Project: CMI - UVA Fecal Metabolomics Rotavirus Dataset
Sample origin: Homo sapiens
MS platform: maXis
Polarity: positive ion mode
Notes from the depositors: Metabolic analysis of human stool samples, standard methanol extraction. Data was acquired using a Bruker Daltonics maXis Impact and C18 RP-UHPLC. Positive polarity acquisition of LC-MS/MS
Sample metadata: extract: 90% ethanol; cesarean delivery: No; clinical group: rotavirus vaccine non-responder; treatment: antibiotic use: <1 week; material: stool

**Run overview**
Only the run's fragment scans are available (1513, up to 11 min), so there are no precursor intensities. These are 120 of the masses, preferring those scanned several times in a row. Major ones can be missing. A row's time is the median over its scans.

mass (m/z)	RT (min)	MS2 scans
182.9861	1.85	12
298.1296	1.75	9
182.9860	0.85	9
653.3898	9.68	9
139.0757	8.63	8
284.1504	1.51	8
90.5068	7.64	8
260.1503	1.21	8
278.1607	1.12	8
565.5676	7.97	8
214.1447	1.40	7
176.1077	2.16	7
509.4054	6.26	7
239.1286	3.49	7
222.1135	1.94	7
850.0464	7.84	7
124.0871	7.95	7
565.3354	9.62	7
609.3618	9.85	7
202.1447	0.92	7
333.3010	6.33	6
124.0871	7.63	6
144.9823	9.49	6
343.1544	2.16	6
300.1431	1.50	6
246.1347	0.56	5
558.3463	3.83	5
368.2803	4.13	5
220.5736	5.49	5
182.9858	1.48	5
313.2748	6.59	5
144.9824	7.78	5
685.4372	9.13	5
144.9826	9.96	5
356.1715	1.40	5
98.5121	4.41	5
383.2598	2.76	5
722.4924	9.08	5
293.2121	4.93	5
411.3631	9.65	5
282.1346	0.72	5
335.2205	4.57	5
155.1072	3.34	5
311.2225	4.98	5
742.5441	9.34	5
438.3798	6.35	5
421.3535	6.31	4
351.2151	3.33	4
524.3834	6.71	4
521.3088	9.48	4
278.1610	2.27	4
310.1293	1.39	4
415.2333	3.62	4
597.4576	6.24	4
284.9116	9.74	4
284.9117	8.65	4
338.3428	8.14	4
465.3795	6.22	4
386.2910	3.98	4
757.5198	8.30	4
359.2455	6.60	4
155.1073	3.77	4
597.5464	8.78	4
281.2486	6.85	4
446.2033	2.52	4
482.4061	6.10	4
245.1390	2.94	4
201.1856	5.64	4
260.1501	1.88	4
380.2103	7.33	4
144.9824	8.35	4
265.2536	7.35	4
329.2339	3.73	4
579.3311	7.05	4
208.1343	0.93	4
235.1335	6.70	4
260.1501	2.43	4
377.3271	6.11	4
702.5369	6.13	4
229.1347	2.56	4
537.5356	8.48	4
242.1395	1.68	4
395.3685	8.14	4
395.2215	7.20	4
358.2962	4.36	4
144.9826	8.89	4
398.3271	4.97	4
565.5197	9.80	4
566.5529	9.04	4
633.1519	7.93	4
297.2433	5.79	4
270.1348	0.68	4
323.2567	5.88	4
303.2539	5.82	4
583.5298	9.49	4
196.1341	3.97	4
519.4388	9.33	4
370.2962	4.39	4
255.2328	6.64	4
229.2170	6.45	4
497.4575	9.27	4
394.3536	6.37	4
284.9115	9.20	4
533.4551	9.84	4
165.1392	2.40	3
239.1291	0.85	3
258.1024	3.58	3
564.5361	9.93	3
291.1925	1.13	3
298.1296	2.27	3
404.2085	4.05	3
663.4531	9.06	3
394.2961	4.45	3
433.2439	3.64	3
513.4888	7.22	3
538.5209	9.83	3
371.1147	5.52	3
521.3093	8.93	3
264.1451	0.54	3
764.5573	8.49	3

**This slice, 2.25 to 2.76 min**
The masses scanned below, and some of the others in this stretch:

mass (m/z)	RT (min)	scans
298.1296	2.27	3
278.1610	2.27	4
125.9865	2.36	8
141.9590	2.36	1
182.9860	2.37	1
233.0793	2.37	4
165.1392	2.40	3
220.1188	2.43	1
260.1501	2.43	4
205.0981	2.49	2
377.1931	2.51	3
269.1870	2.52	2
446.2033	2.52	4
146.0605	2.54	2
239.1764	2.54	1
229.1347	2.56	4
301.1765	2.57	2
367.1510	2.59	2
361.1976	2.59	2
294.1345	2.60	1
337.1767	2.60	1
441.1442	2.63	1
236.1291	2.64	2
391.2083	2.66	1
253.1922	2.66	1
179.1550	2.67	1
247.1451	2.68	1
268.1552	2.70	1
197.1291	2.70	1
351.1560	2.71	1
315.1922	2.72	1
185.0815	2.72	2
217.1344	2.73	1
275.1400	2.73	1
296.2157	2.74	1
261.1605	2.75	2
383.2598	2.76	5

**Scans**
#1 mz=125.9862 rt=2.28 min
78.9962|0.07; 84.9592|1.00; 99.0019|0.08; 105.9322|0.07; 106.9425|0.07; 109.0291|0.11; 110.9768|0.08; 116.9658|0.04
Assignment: Reads as inorganic or metal-containing ion. This scan alone may not settle the call.

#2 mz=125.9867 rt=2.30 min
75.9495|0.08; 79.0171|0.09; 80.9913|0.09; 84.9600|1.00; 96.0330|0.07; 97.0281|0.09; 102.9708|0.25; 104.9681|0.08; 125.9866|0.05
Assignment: Likely magnesium adduct ion: MgC3H4NOS+.

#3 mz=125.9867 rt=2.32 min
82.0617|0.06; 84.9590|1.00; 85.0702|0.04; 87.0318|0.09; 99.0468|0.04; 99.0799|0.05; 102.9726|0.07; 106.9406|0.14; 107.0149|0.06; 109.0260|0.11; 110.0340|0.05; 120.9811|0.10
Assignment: Reads as inorganic or metal-containing ion.

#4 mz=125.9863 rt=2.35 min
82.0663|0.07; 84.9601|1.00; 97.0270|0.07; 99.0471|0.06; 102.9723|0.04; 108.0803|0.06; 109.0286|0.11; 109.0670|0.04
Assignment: Reads as inorganic or metal-containing ion.

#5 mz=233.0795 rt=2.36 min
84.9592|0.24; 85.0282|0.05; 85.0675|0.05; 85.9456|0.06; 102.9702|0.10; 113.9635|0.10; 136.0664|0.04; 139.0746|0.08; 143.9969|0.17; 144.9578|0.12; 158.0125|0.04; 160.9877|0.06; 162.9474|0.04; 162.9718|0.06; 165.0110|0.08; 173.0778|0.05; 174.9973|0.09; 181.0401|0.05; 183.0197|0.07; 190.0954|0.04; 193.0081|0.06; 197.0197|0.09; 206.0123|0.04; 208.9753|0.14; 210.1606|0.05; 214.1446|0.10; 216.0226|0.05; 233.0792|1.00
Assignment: The ion is C11H14NaO4+. This ion alone may not settle the call.

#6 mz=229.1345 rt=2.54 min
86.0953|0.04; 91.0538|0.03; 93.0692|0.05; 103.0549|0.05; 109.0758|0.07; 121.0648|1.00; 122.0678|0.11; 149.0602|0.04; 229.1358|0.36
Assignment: Likely formula C14H16N2O ([M+H]+, ion C14H17N2O+).
Peak formulas, by exact mass:
229.1358 = C14H17N2O+ precursor
121.0648 = C8H9O+
109.0758 = C6H9N2+
103.0549 = C8H7+
93.0692 = C7H9+

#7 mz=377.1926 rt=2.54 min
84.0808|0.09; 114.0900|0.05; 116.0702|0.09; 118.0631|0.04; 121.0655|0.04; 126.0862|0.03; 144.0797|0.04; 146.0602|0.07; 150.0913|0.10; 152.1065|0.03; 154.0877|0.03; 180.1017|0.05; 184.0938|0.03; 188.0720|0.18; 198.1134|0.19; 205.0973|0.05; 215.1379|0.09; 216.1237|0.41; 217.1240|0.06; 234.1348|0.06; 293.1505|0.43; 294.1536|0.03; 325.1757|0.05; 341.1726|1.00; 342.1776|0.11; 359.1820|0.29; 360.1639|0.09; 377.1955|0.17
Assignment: Likely formula C16H28N2O8 ([M+H]+, ion C16H29N2O8+).
Peak formulas, by exact mass:
377.1955 = C16H29N2O8+ precursor
359.1820 = C16H27N2O7+
341.1726 = C16H25N2O6+
293.1505 = C15H21N2O4+
234.1348 = C10H20NO5+
216.1237 = C10H18NO4+
205.0973 = C11H13N2O2+
198.1134 = C10H16NO3+
180.1017 = C10H14NO2+
150.0913 = C9H12NO+
146.0602 = C9H8NO+
116.0702 = C5H10NO2+
84.0808 = C5H10N+

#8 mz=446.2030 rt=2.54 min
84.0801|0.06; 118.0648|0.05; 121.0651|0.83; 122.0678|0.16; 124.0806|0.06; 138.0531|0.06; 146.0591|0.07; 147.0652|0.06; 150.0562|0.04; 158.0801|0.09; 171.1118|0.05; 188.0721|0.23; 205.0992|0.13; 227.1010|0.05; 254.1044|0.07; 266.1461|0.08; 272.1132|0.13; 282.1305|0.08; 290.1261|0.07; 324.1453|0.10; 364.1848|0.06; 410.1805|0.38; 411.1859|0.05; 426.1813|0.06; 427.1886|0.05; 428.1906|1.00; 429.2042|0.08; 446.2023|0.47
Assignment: Precursor loses H2O to 428.1906, 2 H2O to 410.1805. Fragments with one fitting formula: 121.0651 C8H9O+, 118.0648 C8H8N+.

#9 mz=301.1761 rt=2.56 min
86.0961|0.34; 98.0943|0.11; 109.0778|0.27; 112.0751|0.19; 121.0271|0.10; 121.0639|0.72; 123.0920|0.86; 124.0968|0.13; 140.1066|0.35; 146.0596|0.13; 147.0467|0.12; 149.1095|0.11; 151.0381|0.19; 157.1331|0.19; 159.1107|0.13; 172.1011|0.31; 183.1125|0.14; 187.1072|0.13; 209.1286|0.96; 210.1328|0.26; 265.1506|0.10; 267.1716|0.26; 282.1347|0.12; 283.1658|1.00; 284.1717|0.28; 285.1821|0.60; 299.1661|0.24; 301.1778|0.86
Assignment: Tentative formulas, best first: C14H25N2O5+ 0.81. The first would be C14H24N2O5 as [M+H]+. Assuming C14H25N2O5+: assigned product ions: 283.1658 C14H23N2O4+, 209.1286 C11H17N2O2+, 187.1072 C8H15N2O3+, 183.1125 C9H15N2O2+, 157.1331 C8H17N2O+, 146.0596 C9H8NO+, 140.1066 C8H14NO+, 123.0920 C7H11N2+, 112.0751 C6H10NO+, 86.0961 C5H12N+. Precursor loses H2O to 283.1658.

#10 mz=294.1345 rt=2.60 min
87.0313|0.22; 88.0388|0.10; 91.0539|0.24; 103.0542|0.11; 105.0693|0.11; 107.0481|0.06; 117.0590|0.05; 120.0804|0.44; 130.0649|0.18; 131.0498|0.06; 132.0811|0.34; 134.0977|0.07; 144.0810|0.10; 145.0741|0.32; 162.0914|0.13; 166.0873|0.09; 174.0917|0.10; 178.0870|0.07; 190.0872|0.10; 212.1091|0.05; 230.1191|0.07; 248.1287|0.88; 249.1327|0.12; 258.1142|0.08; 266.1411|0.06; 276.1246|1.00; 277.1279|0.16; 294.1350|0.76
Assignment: The ion is C15H20NO5+.
Peak formulas, by exact mass:
294.1350 = C15H20NO5+ precursor
276.1246 = C15H18NO4+
248.1287 = C14H18NO3+
190.0872 = C11H12NO2+
178.0870 = C10H12NO2+
174.0917 = C11H12NO+
166.0873 = C9H12NO2+
162.0914 = C10H12NO+
144.0810 = C10H10N+
132.0811 = C9H10N+
131.0498 = C9H7O+
130.0649 = C9H8N+
120.0804 = C8H10N+
105.0693 = C8H9+
103.0542 = C8H7+
91.0539 = C7H7+
88.0388 = C3H6NO2+

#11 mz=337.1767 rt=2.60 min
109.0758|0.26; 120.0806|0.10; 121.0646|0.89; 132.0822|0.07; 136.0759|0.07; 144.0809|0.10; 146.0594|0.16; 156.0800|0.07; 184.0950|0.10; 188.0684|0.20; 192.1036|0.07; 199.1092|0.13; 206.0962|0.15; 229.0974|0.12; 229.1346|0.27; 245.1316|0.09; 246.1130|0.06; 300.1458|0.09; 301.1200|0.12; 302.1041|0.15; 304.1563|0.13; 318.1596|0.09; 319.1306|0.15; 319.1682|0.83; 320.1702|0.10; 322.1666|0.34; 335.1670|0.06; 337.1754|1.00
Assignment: The ion is C17H25N2O5+. This scan alone may not settle the call.

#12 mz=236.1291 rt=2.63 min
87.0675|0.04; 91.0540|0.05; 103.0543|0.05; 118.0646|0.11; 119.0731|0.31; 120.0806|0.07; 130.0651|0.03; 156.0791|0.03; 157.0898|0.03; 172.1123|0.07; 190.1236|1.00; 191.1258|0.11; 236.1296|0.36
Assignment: Likely formula C13H17NO3 ([M+H]+, ion C13H18NO3+).
Candidates for C13H17NO3 [M+H]+, with the chance of each:
CC(=O)C(C)NC(Cc1ccccc1)C(=O)O (in silico) 0.19
something else 0.81
Peak formulas, by exact mass:
236.1296 = C13H18NO3+ precursor
190.1236 = C12H16NO+
172.1123 = C12H14N+
120.0806 = C8H10N+
119.0731 = C8H9N+•
118.0646 = C8H8N+
103.0543 = C8H7+
91.0540 = C7H7+

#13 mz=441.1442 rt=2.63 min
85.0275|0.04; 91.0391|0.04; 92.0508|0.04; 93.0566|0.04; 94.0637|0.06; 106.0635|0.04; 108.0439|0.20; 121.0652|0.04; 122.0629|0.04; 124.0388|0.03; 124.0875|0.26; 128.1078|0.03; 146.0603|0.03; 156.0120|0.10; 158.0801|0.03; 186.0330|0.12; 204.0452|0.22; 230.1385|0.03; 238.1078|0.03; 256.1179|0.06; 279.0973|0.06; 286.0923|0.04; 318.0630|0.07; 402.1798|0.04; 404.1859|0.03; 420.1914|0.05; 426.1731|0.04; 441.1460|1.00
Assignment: [M+H]+ of C18H24N4O7S, probably Cc1cc(C)nc(NS(=O)(=O)c2ccc(NC3OC(CO)C(O)C(O)C3O)cc2)n1.
Candidates for C18H24N4O7S [M+H]+, with the chance of each:
Cc1cc(C)nc(NS(=O)(=O)c2ccc(NC3OC(CO)C(O)C(O)C3O)cc2)n1 0.71
something else 0.29
Peak formulas, by exact mass:
441.1460 = C18H25N4O7S+ precursor
318.0630 = C10H14N4O6S+•
286.0923 = C12H16NO7+
279.0973 = C13H15N2O5+
256.1179 = C12H18NO5+
238.1078 = C12H16NO4+
230.1385 = C11H20NO4+
186.0330 = C6H8N3O2S+
156.0120 = C6H6NO2S+
146.0603 = C9H8NO+
128.1078 = C7H14NO+
124.0875 = C6H10N3+
124.0388 = C6H6NO2+
122.0629 = C4H12NOS+
121.0652 = C8H9O+
108.0439 = C6H6NO+
93.0566 = C6H7N+•
91.0391 = C3H7O3+

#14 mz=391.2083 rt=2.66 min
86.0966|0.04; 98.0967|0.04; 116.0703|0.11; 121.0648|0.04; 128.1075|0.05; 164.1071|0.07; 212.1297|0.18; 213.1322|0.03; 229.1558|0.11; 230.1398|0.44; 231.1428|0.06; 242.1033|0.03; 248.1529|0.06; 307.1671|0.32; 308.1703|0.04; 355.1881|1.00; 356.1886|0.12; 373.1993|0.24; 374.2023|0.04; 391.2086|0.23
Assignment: Likely formula C17H30N2O8 ([M+H]+, ion C17H31N2O8+). Class: Carboxylic acids and derivatives.
Candidates for C17H30N2O8 [M+H]+, with the chance of each:
CC(C)CC(NCC(=O)C(O)C(O)C(O)CO)C(=O)N1CCCC1C(=O)O (in silico) 0.15
something else 0.85
Peak formulas, by exact mass:
391.2086 = C17H31N2O8+ precursor
355.1881 = C17H27N2O6+
230.1398 = C11H20NO4+
229.1558 = C11H21N2O3+
164.1071 = C10H14NO+
128.1075 = C7H14NO+
121.0648 = C8H9O+
116.0703 = C5H10NO2+
86.0966 = C5H12N+

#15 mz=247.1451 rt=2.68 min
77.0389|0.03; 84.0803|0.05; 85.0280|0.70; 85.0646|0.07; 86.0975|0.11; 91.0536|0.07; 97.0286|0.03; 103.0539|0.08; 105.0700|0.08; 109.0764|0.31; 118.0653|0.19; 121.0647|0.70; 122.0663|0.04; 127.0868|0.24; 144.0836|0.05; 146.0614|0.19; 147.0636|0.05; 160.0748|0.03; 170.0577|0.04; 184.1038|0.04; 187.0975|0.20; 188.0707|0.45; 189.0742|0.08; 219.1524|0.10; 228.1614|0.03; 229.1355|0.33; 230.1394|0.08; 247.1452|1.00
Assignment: Best ion formula, uncertain: C14H19N2O2+.
Peak formulas, by exact mass:
247.1452 = C14H19N2O2+ precursor
188.0707 = C11H10NO2+
127.0868 = C6H11N2O+
121.0647 = C8H9O+
118.0653 = C8H8N+
109.0764 = C6H9N2+
105.0700 = C8H9+
103.0539 = C8H7+
97.0286 = C5H5O2+
91.0536 = C7H7+
86.0975 = C5H12N+
85.0646 = C5H9O+
85.0280 = C4H5O2+
84.0803 = C5H10N+
77.0389 = C6H5+

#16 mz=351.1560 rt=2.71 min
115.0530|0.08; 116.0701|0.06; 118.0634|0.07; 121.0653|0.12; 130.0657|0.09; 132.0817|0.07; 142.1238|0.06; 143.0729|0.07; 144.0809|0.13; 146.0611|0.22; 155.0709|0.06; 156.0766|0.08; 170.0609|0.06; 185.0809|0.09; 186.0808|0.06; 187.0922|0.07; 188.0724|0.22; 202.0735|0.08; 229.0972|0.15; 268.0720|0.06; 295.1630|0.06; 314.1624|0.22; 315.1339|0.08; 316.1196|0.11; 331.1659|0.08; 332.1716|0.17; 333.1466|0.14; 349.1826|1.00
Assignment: Best ion formula, uncertain: C17H23N2O6+. Much of the strong signal is not assigned to this ion.

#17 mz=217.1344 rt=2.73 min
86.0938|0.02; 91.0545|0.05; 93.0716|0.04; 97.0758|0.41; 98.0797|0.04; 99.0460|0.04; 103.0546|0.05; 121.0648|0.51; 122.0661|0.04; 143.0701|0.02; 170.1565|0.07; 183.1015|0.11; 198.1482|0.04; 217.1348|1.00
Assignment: Likely formula C13H16N2O ([M+H]+, ion C13H17N2O+). This scan alone may not settle the call.
Peak formulas, by exact mass:
217.1348 = C13H17N2O+ precursor
121.0648 = C8H9O+
103.0546 = C8H7+
97.0758 = C5H9N2+
91.0545 = C7H7+

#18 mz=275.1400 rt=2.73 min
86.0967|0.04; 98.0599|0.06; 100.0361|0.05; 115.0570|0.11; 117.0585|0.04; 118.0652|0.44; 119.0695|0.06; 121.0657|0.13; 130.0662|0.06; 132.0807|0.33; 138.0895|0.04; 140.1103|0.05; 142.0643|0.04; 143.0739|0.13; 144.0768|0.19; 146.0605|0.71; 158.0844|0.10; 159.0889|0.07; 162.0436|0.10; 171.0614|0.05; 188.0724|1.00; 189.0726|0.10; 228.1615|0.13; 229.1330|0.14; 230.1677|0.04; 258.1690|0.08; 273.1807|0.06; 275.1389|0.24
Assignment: Best ion formula, uncertain: C15H19N2O3+. The call may need more than this one scan.
Candidates for C15H18N2O3 [M+H]+, with the chance of each:
Gallaecimonamide C, COC12CCCN1C(=O)C(Cc1ccccc1)NC2=O 0.28
something else 0.72
Peak formulas, by exact mass:
275.1389 = C15H19N2O3+ precursor
229.1330 = C14H17N2O+
146.0605 = C9H8NO+
143.0739 = C10H9N+•
132.0807 = C9H10N+
130.0662 = C9H8N+
121.0657 = C8H9O+
118.0652 = C8H8N+
98.0599 = C5H8NO+
86.0967 = C5H12N+

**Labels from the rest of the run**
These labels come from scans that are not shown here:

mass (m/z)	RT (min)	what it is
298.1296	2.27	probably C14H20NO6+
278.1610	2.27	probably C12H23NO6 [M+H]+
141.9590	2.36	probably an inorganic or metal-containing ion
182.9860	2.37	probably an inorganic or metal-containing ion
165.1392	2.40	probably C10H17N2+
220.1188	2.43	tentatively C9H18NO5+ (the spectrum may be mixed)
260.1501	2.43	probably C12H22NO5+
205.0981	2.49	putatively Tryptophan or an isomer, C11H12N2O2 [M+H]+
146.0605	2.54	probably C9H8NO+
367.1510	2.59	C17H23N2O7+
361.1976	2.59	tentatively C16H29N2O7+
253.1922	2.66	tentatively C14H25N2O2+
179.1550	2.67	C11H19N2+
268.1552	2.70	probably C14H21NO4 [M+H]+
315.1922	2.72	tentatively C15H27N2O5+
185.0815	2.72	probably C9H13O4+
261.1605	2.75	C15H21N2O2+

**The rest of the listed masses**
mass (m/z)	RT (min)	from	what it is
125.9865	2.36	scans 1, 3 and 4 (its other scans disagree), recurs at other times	probably an inorganic or metal-containing ion (perhaps background, or a peak's tail)
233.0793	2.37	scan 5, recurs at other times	probably C11H14NaO4+ (perhaps background, or a peak's tail)
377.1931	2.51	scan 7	probably C16H28N2O8 [M+H]+
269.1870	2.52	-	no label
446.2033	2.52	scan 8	no label
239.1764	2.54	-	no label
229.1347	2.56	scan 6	probably C14H16N2O [M+H]+
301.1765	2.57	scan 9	no label
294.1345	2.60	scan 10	C15H20NO5+
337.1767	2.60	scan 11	probably C17H25N2O5+
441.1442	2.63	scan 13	likely Cc1cc(C)nc(NS(=O)(=O)c2ccc(NC3OC(CO)C(O)C(O)C3O)cc2)n1, C18H24N4O7S [M+H]+
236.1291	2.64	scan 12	probably C13H17NO3 [M+H]+
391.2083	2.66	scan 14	probably C17H30N2O8 [M+H]+
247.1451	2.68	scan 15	tentatively C14H19N2O2+
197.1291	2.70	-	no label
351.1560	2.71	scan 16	tentatively C17H23N2O6+ (the spectrum may be mixed)
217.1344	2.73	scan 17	probably C13H16N2O [M+H]+
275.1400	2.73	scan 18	tentatively C15H19N2O3+
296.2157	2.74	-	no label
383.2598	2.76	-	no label